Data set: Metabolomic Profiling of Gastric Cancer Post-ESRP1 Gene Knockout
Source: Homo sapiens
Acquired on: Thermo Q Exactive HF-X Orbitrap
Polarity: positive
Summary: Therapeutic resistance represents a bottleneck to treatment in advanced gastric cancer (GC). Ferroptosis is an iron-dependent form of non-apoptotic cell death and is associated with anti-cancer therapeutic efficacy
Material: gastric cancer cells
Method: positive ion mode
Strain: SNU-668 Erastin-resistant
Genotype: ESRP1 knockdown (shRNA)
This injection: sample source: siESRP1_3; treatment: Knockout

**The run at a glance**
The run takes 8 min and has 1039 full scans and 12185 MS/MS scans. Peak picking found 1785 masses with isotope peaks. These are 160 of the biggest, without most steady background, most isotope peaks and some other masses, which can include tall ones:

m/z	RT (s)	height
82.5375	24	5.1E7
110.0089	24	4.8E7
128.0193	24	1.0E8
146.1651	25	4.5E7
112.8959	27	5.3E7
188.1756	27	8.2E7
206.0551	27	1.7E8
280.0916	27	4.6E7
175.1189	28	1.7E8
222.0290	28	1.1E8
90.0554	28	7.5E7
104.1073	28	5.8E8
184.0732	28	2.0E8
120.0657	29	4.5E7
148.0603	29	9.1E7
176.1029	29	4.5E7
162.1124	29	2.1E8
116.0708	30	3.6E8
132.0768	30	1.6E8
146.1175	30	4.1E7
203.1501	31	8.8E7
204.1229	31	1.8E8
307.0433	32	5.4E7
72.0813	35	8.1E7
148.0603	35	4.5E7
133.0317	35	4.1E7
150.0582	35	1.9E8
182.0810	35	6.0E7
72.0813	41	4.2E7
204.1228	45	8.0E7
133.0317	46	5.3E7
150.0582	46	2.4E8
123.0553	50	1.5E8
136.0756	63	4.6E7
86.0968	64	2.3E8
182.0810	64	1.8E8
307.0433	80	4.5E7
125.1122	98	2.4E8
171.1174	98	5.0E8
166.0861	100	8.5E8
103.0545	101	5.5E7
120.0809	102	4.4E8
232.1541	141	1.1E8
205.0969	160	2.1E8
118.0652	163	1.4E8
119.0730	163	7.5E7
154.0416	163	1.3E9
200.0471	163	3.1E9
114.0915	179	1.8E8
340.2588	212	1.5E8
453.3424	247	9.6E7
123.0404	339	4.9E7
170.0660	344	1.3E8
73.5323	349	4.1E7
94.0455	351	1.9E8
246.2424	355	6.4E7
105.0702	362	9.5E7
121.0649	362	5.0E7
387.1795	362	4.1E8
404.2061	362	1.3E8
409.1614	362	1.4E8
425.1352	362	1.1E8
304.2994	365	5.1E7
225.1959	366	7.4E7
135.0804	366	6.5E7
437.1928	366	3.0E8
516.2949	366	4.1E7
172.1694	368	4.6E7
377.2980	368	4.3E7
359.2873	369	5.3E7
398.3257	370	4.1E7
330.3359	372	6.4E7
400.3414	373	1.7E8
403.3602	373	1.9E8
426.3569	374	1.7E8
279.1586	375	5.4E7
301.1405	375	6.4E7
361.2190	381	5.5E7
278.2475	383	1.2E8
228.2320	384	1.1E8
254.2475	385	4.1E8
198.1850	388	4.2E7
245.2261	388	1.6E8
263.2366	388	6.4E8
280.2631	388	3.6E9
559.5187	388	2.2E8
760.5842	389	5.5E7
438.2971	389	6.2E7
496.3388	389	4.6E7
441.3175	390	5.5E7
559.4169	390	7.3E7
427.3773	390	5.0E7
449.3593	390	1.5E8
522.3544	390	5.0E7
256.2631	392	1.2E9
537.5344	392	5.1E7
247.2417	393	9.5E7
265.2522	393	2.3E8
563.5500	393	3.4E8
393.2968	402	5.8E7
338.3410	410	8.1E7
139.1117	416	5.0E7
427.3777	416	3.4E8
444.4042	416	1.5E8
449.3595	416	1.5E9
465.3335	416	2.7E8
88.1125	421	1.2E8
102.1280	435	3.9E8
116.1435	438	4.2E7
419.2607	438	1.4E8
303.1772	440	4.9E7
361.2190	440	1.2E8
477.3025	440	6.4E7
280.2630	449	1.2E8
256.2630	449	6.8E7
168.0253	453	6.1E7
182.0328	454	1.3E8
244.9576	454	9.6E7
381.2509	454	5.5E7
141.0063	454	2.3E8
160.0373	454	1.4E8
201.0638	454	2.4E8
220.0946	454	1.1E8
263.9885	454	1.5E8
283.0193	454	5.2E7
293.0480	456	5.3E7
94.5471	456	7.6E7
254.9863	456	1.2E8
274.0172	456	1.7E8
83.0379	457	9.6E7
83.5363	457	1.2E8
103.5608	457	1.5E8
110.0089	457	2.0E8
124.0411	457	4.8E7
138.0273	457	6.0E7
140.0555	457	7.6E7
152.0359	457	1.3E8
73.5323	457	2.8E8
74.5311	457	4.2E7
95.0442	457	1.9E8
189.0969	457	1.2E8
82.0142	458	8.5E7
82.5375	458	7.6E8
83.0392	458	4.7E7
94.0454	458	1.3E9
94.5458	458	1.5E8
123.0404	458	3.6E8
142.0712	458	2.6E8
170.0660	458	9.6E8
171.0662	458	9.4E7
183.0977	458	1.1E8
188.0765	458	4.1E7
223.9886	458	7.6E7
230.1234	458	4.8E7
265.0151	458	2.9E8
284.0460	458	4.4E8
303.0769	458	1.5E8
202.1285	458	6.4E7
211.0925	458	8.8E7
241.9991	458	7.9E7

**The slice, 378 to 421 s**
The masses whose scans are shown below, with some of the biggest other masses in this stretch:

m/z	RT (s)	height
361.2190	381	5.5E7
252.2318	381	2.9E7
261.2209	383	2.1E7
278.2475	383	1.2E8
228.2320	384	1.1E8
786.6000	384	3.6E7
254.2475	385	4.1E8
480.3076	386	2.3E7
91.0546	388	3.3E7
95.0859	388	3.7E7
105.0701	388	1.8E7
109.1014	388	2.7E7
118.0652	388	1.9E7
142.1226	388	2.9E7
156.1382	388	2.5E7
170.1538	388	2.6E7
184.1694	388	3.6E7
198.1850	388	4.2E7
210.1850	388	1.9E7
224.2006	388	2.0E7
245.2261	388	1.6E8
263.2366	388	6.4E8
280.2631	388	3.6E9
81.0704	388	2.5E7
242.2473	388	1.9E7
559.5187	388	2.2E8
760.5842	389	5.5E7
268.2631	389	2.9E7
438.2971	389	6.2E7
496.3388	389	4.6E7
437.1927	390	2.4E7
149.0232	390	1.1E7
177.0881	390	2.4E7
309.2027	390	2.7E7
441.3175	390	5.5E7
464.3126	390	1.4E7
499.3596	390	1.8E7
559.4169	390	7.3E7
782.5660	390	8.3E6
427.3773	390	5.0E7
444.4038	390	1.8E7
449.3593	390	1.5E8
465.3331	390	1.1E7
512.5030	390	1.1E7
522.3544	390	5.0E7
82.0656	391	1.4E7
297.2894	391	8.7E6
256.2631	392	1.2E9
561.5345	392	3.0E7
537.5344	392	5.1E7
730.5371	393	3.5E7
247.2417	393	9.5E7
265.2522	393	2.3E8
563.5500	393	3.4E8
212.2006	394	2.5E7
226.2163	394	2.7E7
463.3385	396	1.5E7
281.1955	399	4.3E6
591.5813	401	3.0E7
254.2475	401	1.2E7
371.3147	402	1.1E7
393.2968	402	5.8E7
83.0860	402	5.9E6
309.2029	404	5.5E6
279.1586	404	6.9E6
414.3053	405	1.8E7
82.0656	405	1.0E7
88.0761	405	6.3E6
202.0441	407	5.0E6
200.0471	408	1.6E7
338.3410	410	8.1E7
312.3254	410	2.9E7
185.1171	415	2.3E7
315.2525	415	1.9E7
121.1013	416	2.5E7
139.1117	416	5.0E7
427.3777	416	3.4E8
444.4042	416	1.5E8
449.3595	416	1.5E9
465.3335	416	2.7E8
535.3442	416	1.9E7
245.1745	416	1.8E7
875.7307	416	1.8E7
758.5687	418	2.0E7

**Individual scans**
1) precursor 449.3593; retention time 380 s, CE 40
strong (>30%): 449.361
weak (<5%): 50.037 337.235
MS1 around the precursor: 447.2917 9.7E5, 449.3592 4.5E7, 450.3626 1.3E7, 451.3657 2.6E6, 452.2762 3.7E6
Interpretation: Ion C26H50NaO4+, likely [M+Na]+ of C26H50O4; structure open.
Candidates for C26H50O4 [M+Na]+, with the chance of each: bis (2ethylhexyl) sebacate, CCCCC(CC)COC(=O)CCCCCCCCC(=O)OCC(CC)CCCC: 0.16; Dioctyl sebacate, CCCCCCCCOC(=O)CCCCCCCCC(=O)OCCCCCCCC: 0.12; bis(6-methylheptyl) decanedioate, CC(C)CCCCCOC(=O)CCCCCCCCC(=O)OCCCCCC(C)C: 0.07; none of these: 0.65
Fragment ions: 337.235 C18H34NaO4+ (loss of C8H16); 449.361 precursor

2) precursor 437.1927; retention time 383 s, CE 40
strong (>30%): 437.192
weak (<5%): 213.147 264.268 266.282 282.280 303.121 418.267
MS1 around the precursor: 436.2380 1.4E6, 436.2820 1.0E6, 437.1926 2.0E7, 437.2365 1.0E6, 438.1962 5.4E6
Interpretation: Best ion formula, uncertain: C24H30NaO6+. This scan alone may not settle the call.

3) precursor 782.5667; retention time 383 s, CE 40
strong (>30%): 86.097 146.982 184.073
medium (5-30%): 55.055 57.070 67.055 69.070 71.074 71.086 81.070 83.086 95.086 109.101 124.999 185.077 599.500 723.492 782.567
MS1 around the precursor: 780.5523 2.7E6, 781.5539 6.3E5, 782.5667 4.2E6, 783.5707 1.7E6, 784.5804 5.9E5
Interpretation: Ion C42H82NNaO8P+, likely [M+Na]+ of C42H82NO8P; structure open.
Fragment ions: 55.055 C4H7+; 57.070 C4H9+; 67.055 C5H7+; 69.070 C5H9+; 71.086 C5H11+; 81.070 C6H9+; 83.086 C6H11+; 86.097 C5H12N+; 95.086 C7H11+; 109.101 C8H13+; 146.982 C2H5NaO4P+; 599.500 C37H68NaO4+ (loss of C5H14NO4P); 723.492 C39H73NaO8P+ (loss of C3H9N); 782.567 precursor

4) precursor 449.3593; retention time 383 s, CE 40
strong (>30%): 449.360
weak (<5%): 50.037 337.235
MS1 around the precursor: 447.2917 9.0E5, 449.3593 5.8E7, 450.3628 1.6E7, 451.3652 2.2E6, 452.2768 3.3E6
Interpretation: Ion C26H50NaO4+, likely [M+Na]+ of C26H50O4; structure open.
Candidates for C26H50O4 [M+Na]+, with the chance of each: bis (2ethylhexyl) sebacate, CCCCC(CC)COC(=O)CCCCCCCCC(=O)OCC(CC)CCCC: 0.16; Dioctyl sebacate, CCCCCCCCOC(=O)CCCCCCCCC(=O)OCCCCCCCC: 0.12; bis(6-methylheptyl) decanedioate, CC(C)CCCCCOC(=O)CCCCCCCCC(=O)OCCCCCC(C)C: 0.07; none of these: 0.65
Fragment ions: 337.235 C18H34NaO4+ (loss of C8H16); 449.360 precursor

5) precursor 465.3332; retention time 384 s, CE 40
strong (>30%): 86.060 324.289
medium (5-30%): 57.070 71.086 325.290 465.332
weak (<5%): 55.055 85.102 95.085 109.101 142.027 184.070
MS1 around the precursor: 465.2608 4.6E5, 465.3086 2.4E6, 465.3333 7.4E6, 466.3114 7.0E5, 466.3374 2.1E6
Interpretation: Appears at about the same time as scan 1, and the two masses fit one molecule, C26H50O4, as [M+Na]+ there and [M+K]+ here. That would make the ion C26H50KO4+.

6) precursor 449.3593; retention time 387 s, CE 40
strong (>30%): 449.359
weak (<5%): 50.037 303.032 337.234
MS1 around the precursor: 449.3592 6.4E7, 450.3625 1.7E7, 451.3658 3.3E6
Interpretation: Best ion formula, uncertain: C26H50NaO4+. This scan alone may not settle the call.

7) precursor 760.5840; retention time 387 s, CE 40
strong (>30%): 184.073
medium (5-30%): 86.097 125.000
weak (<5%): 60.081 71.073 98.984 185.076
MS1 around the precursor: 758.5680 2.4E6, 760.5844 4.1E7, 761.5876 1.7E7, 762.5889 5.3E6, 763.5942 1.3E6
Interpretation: Elutes with scan 3, and together they fit one molecule, C42H82NO8P, as [M+Na]+ there and [M+H]+ here. phosphatidylcholine; PC 34:1; C42H82NO8P; [M+H]+.
Fragment ions: 60.081 C3H10N+; 86.097 C5H12N+; 125.000 C2H6O4P+; 184.073 C5H15NO4P+

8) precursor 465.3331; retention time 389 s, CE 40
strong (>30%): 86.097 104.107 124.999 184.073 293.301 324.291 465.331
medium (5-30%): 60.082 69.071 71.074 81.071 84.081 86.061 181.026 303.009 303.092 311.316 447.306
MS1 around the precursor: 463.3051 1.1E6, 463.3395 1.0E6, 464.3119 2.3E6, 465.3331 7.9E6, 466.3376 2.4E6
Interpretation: Elutes with scan 1, and together they fit one molecule, C26H50O4, as [M+Na]+ there and [M+K]+ here. Going by this scan only: Fragments with one fitting formula: 104.107 C5H14NO+, 86.097 C5H12N+, 86.061 C4H8NO+, 84.081 C5H10N+. Commonly read as 104.107 (choline), though other structures fit. No formula scored well. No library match.

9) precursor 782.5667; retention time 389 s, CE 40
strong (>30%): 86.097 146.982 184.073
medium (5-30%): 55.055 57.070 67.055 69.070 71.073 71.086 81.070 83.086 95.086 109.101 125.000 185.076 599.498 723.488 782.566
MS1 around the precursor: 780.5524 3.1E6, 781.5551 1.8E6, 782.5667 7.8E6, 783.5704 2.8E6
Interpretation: Elutes with scan 7, and the two masses fit one molecule, C42H82NO8P, as [M+H]+ there and [M+Na]+ here. That would make the ion C42H82NNaO8P+.
Fragment ions: 55.055 C4H7+; 57.070 C4H9+; 67.055 C5H7+; 69.070 C5H9+; 71.086 C5H11+; 81.070 C6H9+; 83.086 C6H11+; 86.097 C5H12N+; 95.086 C7H11+; 109.101 C8H13+; 146.982 C2H5NaO4P+; 782.566 precursor

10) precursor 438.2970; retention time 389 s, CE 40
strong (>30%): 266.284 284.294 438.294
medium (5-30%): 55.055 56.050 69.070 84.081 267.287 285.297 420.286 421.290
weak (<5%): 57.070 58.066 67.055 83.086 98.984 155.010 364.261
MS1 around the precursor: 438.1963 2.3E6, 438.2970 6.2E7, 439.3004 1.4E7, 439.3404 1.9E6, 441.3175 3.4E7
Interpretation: Level 3: C21H44NO6P | [M+H]+ | LPE O-16:1 or isomer. The chain is known only by its carbons and double bonds.
Fragment ions: 83.086 C6H11+; 84.081 C5H10N+; 98.984 H4O4P+; 155.010 C3H8O5P+; 266.284 C18H36N+ (loss of C3H9O6P); 284.294 C18H38NO+ (loss of C3H7O5P); 364.261 C18H39NO4P+ (loss of C3H6O2); 438.294 precursor

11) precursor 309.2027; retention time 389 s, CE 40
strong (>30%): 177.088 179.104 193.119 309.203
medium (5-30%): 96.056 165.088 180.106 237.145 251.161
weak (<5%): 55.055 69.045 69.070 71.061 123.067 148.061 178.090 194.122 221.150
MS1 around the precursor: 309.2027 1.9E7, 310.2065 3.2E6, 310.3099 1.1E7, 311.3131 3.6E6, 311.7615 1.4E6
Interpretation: Fragments with one fitting formula: 96.056 C4H6N3+. Formula candidates: C14H25N6O2+, score 0.39. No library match.

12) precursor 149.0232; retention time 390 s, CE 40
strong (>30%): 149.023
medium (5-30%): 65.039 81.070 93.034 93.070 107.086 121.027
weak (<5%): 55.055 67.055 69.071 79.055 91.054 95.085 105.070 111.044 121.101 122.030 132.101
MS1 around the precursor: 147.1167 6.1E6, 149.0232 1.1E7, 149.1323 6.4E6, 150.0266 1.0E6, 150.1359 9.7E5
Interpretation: Composition C8H5O3+; not identified further.

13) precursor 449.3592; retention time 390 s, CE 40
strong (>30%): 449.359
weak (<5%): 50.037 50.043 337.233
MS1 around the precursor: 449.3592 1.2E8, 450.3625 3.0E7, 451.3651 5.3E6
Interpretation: Best ion formula, uncertain: C26H50NaO4+. This scan alone may not settle the call.

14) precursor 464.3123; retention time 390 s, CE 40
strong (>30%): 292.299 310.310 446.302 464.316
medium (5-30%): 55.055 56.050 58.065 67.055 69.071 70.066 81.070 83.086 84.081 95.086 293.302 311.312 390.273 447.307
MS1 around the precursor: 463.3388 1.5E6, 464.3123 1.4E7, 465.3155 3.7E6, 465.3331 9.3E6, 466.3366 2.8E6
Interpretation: Ion C23H47NO6P+, likely [M+H]+ of C23H46NO6P; structure open.
Candidates for C23H46NO6P [M+H]+, with the chance of each: CCCCCC=CCC=CCCCCCCCCNCCOP(=O)(O)OCC(O)CO (in silico): 0.13; none of these: 0.87
Fragment ions: 55.055 C4H7+; 56.050 C3H6N+; 58.065 C3H8N+; 67.055 C5H7+; 69.071 C5H9+; 70.066 C4H8N+; 81.070 C6H9+; 83.086 C6H11+; 84.081 C5H10N+; 95.086 C7H11+; 292.299 C20H38N+ (loss of C3H9O6P); 310.310 C20H40NO+ (loss of C3H7O5P); 464.316 precursor

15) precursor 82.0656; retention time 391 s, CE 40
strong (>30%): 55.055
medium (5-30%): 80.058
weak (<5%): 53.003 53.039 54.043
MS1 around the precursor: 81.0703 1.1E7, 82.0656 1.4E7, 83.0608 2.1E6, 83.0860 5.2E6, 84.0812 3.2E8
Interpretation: Best ion formula, uncertain: C5H8N+.
Fragment ions: 53.039 C4H5+ (loss of CH3N); 55.055 C4H7+ (loss of HCN)

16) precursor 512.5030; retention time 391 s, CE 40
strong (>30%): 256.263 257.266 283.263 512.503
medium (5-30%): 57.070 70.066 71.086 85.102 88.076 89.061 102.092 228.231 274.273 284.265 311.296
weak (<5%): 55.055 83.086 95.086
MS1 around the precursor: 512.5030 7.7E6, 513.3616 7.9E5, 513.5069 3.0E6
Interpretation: Composition C32H66NO3+; not identified further.
Fragment ions: 57.070 C4H9+; 70.066 C4H8N+; 71.086 C5H11+; 85.102 C6H13+; 88.076 C4H10NO+; 102.092 C5H12NO+; 256.263 C16H34NO+; 283.263 C18H35O2+; 311.296 C20H39O2+; 512.503 precursor

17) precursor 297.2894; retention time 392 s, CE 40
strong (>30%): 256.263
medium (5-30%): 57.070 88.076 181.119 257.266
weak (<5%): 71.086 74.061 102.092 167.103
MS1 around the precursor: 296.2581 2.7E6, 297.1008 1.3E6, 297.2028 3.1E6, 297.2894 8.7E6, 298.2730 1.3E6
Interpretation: Best ion formula, uncertain: C18H37N2O+.
Fragment ions: 57.070 C4H9+; 88.076 C4H10NO+; 102.092 C5H12NO+ (loss of C13H25N); 256.263 C16H34NO+ (loss of C2H3N)

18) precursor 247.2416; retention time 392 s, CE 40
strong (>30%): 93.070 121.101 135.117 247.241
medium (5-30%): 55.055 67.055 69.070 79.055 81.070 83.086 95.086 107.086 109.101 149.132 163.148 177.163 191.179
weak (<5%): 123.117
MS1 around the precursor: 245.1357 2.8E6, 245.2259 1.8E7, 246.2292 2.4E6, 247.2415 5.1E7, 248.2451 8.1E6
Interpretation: Composition C18H31+; not identified further.
Fragment ions: 55.055 C4H7+ (loss of C14H24); 67.055 C5H7+ (loss of C13H24); 69.070 C5H9+ (loss of C13H22); 79.055 C6H7+ (loss of C12H24); 81.070 C6H9+ (loss of C12H22); 83.086 C6H11+ (loss of C12H20); 93.070 C7H9+ (loss of C11H22); 95.086 C7H11+ (loss of C11H20); 107.086 C8H11+ (loss of C10H20); 109.101 C8H13+ (loss of C10H18); 121.101 C9H13+ (loss of C9H18); 123.117 C9H15+ (loss of C9H16); 135.117 C10H15+ (loss of C8H16); 149.132 C11H17+ (loss of C7H14); 163.148 C12H19+ (loss of C6H12); 177.163 C13H21+ (loss of C5H10); 191.179 C14H23+ (loss of C4H8); 247.241 precursor

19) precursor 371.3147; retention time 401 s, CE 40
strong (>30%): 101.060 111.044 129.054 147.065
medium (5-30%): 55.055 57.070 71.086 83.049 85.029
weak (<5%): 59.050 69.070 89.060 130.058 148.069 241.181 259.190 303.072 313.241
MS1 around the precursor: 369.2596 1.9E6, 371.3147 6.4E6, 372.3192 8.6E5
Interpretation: Putatively Di(2-ethylhexyl) adipate (C22H42O4, [M+H]+): CCCCC(CC)COC(=O)CCCCC(=O)OCC(CC)CCCC Stereochemistry is not determined.
Fragment ions: 55.055 C4H7+; 57.070 C4H9+ (piece *CCCC); 71.086 C5H11+; 83.049 C5H7O+; 101.060 C5H9O2+; 111.044 C6H7O2+; 129.054 C6H9O3+; 147.065 C6H11O4+; 259.190 C14H27O4+ (piece *OC(=O)CCCCC(=O)OCC(CC)CCCC)

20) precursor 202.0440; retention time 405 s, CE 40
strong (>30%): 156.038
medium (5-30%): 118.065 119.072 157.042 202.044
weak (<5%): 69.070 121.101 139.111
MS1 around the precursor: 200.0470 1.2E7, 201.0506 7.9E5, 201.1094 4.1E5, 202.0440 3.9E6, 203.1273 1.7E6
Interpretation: Composition C9H11ClNO2+; not identified further. The selected precursor is its M+2 isotope peak.

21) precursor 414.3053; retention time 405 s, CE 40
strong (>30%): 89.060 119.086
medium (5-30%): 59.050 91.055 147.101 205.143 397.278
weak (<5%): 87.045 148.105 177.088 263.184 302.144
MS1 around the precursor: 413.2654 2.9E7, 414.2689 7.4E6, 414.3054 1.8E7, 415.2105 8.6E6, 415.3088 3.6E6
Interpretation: Ion C19H44NO8+, likely [M+NH4]+ of C19H40O8; structure open.
Fragment ions: 59.050 C3H7O+; 89.060 C4H9O2+; 91.055 C7H7+; 119.086 C9H11+; 147.101 C7H15O3+; 205.143 C10H21O4+

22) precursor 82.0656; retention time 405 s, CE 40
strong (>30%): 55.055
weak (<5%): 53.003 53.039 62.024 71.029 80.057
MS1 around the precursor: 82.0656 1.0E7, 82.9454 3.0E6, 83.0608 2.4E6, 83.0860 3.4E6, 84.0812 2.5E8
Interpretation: Best ion formula, uncertain: C5H8N+.
Fragment ions: 53.039 C4H5+ (loss of CH3N); 55.055 C4H7+ (loss of HCN)

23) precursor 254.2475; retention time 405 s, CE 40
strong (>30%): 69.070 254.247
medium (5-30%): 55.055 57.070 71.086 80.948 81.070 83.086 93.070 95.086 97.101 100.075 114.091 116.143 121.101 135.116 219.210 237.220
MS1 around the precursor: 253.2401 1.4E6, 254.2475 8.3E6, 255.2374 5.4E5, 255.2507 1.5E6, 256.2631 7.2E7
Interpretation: Ion C16H32NO+, likely [M+H]+ of C16H31NO; structure open.
Fragment ions: 55.055 C4H7+ (loss of C12H25NO); 57.070 C4H9+ (loss of C12H23NO); 69.070 C5H9+ (loss of C11H23NO); 71.086 C5H11+ (loss of C11H21NO); 81.070 C6H9+ (loss of C10H23NO); 83.086 C6H11+ (loss of C10H21NO); 93.070 C7H9+; 95.086 C7H11+ (loss of C9H21NO); 97.101 C7H13+ (loss of C9H19NO); 100.075 C5H10NO+ (loss of C11H22); 114.091 C6H12NO+ (loss of C10H20); 116.143 C7H18N+ (loss of C9H14O); 121.101 C9H13+; 135.116 C10H15+; 219.210 C16H27+ (loss of H2O + NH3); 254.247 precursor

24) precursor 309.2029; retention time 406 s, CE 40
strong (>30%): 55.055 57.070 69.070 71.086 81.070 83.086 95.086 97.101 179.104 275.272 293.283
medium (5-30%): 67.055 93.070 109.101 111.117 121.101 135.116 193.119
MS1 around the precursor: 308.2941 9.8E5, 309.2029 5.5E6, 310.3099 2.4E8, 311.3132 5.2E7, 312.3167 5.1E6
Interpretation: Fragments with one fitting formula: 111.117 C8H15+, 109.101 C8H13+, 97.101 C7H13+, 95.086 C7H11+, 93.070 C7H9+, 83.086 C6H11+, 81.070 C6H9+, 71.086 C5H11+, 69.070 C5H9+, 67.055 C5H7+, 57.070 C4H9+, 55.055 C4H7+. No formula scored well. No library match.

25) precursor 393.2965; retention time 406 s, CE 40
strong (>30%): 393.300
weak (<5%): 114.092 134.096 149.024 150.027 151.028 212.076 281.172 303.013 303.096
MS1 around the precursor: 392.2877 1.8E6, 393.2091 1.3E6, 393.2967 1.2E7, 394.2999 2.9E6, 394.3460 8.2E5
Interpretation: Comes out with scan 19, and together they fit one molecule, C22H42O4, as [M+H]+ there and [M+Na]+ here. The ion is then C22H42NaO4+.

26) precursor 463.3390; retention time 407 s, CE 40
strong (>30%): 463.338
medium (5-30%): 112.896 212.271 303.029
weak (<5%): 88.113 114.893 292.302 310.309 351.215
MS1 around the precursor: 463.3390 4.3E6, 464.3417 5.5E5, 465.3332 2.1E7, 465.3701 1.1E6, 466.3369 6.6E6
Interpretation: Best ion formula, uncertain: C26H48NaO5+. Another ion of the same compound would help confirm this.

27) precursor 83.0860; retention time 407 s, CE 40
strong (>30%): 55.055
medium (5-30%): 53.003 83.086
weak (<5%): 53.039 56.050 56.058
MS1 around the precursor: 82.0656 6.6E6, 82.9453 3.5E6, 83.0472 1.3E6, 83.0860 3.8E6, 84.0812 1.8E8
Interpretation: Neutral losses: C2H4 to 55.055. Fragments with one fitting formula: 55.055 C4H7+. No formula scored well. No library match. The spectrum may be mixed.

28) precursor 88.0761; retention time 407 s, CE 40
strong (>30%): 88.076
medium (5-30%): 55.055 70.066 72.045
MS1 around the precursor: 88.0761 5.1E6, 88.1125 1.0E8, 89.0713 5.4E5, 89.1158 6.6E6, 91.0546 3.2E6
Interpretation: Ion C4H10NO+, likely [M+H]+ of C4H9NO; structure open. The spectrum may be mixed.
Candidates for C4H9NO [M+H]+, with the chance of each: Dimethylacetamide, CC(=O)N(C)C: 0.34; Butyramide, CCCC(N)=O: 0.14; Isobutyramide, CC(C)C(N)=O: 0.11; 3-aminobut-3-en-1-ol, C=C(N)CCO: 0.04; 3-iminobutan-1-ol, CC(=N)CCO: 0.04; none of these: 0.33
Fragment ions: 70.066 C4H8N+ (loss of H2O); 72.045 C3H6NO+ (loss of CH4); 88.076 precursor

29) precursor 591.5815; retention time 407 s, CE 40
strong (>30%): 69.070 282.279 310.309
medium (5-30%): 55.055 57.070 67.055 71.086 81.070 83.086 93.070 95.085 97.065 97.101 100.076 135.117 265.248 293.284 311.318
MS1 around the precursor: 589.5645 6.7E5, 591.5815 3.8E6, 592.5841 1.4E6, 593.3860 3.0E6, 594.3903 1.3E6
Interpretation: Best ion formula, uncertain: C38H75N2O2+.
Fragment ions: 55.055 C4H7+; 57.070 C4H9+; 67.055 C5H7+; 69.070 C5H9+; 71.086 C5H11+; 81.070 C6H9+; 83.086 C6H11+; 93.070 C7H9+; 95.085 C7H11+; 97.065 C6H9O+; 97.101 C7H13+; 100.076 C5H10NO+; 135.117 C10H15+; 282.279 C18H36NO+; 293.284 C20H37O+

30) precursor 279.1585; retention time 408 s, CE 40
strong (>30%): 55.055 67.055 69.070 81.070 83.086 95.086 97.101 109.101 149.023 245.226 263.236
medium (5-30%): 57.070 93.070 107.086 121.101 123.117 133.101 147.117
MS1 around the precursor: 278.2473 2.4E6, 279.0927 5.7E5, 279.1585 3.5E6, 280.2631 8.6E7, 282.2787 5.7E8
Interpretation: Ion C16H23O4+, likely [M+H]+ of C16H22O4; structure open.
Fragment ions: 55.055 C4H7+; 57.070 C4H9+; 67.055 C5H7+; 69.070 C5H9+; 81.070 C6H9+ (loss of C10H14O4); 83.086 C6H11+ (loss of C10H12O4); 93.070 C7H9+ (loss of C9H14O4); 95.086 C7H11+ (loss of C9H12O4); 97.101 C7H13+ (loss of C9H10O4); 107.086 C8H11+ (loss of C8H12O4); 109.101 C8H13+ (loss of C8H10O4); 121.101 C9H13+ (loss of C7H10O4); 123.117 C9H15+ (loss of C7H8O4); 133.101 C10H13+ (loss of C6H10O4); 147.117 C11H15+ (loss of C5H8O4); 149.023 C8H5O3+ (loss of C8H18O)

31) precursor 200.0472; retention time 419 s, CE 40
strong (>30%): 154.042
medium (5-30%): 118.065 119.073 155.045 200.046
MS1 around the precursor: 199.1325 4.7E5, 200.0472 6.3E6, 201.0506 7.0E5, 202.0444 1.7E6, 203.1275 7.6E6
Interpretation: Likely Fenclonine, NC(Cc1ccc(Cl)cc1)C(=O)O or a close isomer (C9H10ClNO2, [M+H]+). Likely class: Carboxylic acids and derivatives.
Candidates for C9H10ClNO2 [M+H]+, with the chance of each: Fenclonine, NC(Cc1ccc(Cl)cc1)C(=O)O: 0.46; none of these: 0.54
Fragment ions: 118.065 C8H8N+ (loss of CH3ClO2); 119.073 C8H9N+•; 154.042 C8H9ClN+ (loss of CH2O2); 200.046 precursor

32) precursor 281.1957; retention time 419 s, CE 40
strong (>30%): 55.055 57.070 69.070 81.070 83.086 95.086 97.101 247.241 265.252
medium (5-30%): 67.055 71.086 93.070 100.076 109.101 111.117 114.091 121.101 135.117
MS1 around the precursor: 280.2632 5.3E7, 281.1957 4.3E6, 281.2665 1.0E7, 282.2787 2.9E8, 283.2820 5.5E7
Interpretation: Best ion formula, uncertain: C13H29O6+. The spectrum may be mixed.
Fragment ions: 55.055 C4H7+; 57.070 C4H9+; 67.055 C5H7+; 69.070 C5H9+; 71.086 C5H11+; 81.070 C6H9+; 83.086 C6H11+; 93.070 C7H9+; 95.086 C7H11+; 97.101 C7H13+; 109.101 C8H13+; 111.117 C8H15+; 121.101 C9H13+; 135.117 C10H15+

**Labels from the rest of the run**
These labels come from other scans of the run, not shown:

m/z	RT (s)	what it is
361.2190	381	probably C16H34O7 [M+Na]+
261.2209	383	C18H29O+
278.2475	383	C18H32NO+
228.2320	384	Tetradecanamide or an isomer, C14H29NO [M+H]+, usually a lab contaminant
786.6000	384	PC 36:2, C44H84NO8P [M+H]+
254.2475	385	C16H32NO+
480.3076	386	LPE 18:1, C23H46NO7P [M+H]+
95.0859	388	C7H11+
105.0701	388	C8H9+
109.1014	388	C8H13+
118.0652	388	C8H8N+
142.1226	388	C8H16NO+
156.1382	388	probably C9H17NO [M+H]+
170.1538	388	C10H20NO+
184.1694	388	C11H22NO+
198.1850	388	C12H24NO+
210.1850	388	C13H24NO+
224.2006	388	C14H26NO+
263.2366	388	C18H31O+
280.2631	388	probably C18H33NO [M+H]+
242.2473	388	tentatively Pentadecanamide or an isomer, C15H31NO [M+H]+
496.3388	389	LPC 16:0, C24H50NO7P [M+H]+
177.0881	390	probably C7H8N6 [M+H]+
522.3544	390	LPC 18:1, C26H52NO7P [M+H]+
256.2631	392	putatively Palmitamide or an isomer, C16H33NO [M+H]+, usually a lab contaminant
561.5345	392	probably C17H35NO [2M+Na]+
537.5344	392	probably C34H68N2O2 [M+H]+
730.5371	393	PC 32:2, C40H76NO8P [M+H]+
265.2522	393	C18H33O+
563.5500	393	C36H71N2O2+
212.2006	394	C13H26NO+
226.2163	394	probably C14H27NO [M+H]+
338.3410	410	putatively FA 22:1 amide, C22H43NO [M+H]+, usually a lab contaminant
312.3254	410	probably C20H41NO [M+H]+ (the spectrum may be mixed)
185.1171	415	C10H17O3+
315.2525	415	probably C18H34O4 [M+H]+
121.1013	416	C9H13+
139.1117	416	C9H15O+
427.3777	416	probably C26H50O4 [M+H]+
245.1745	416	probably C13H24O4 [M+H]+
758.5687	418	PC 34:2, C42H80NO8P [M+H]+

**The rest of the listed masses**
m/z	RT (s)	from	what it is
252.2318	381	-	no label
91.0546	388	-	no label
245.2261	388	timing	probably [M+H-H2O]+ of the molecule that gives 263.2366 (C18H30O)
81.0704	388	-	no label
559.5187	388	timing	probably [2M+H]+ of the molecule that gives 280.2631 (C18H33NO)
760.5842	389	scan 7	PC 34:1, C42H82NO8P [M+H]+
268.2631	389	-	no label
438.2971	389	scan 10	tentatively LPE O-16:1 or an isomer, C21H44NO6P [M+H]+
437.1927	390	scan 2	tentatively C24H30NaO6+
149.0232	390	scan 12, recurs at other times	probably C8H5O3+ (perhaps background, or a peak's tail)
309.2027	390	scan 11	no label
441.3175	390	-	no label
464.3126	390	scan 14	probably C23H46NO6P [M+H]+
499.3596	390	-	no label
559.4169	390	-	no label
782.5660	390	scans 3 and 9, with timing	probably [M+Na]+ of the molecule that gives 760.5842 (PC 34:1)
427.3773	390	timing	probably [M+H]+ of the molecule that gives 449.3593 (C26H50O4)
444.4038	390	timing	probably [M+NH4]+ of the molecule that gives 449.3593 (C26H50O4)
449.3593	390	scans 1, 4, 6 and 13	probably C26H50O4 [M+Na]+
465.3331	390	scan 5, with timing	probably [M+K]+ of the molecule that gives 449.3593 (C26H50O4)
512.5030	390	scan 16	C32H66NO3+
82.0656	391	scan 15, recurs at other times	tentatively C5H8N+ (perhaps background, or a peak's tail)
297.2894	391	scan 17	tentatively C18H37N2O+
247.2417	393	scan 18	C18H31+
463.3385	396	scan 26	tentatively C26H48NaO5+
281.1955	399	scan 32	tentatively C13H29O6+ (the spectrum may be mixed)
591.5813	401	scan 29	tentatively C38H75N2O2+
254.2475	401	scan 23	probably C16H31NO [M+H]+
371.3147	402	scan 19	putatively Di(2-ethylhexyl) adipate, C22H42O4 [M+H]+, usually a lab contaminant
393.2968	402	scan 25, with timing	probably [M+Na]+ of the molecule that gives 371.3147 (putatively Di(2-ethylhexyl) adipate), usually a lab contaminant
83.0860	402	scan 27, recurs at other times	no label (perhaps background, or a peak's tail)
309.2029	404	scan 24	no label
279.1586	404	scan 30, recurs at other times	probably C16H22O4 [M+H]+ (perhaps background, or a peak's tail)
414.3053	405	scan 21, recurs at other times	probably C19H40O8 [M+NH4]+ (perhaps background, or a peak's tail)
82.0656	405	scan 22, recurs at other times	tentatively C5H8N+ (perhaps background, or a peak's tail)
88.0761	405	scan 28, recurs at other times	probably C4H9NO [M+H]+ (the spectrum may be mixed) (perhaps background, or a peak's tail)
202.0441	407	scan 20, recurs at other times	perhaps an isotope peak of C9H11ClNO2+ (perhaps background, or a peak's tail)
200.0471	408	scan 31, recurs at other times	likely Fenclonine or an isomer, C9H10ClNO2 [M+H]+, often an added standard (perhaps background, or a peak's tail)
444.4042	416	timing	probably [M+NH4]+ of the molecule that gives 427.3777 (C26H50O4)
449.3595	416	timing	probably [M+Na]+ of the molecule that gives 427.3777 (C26H50O4)
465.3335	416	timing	probably [M+K]+ of the molecule that gives 427.3777 (C26H50O4)
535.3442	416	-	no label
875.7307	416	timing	probably [2M+Na]+ of the molecule that gives 427.3777 (C26H50O4)

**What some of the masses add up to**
- At 388 s, 2 masses probably come from one molecule, C18H33NO: 280.2631 [M+H]+ and 559.5187 [2M+H]+.
- At 388 s, 2 masses probably come from one molecule, C18H30O: 263.2366 [M+H]+ and 245.2261 [M+H-H2O]+.
- At 389 s, 2 masses probably come from one molecule, PC 34:1 (C42H82NO8P): 760.5842 [M+H]+ and 782.5660 [M+Na]+.
- At 390 s, 4 masses probably come from one molecule, C26H50O4: 449.3593 [M+Na]+, 427.3773 [M+H]+, 444.4038 [M+NH4]+ and 465.3331 [M+K]+.
- At 402 s, 2 masses probably come from one molecule, putatively Di(2-ethylhexyl) adipate (C22H42O4), usually a lab contaminant: 371.3147 [M+H]+ and 393.2968 [M+Na]+.
- At 416 s, 5 masses probably come from one molecule, C26H50O4: 427.3777 [M+H]+, 449.3595 [M+Na]+, 444.4042 [M+NH4]+, 465.3335 [M+K]+ and 875.7307 [2M+Na]+.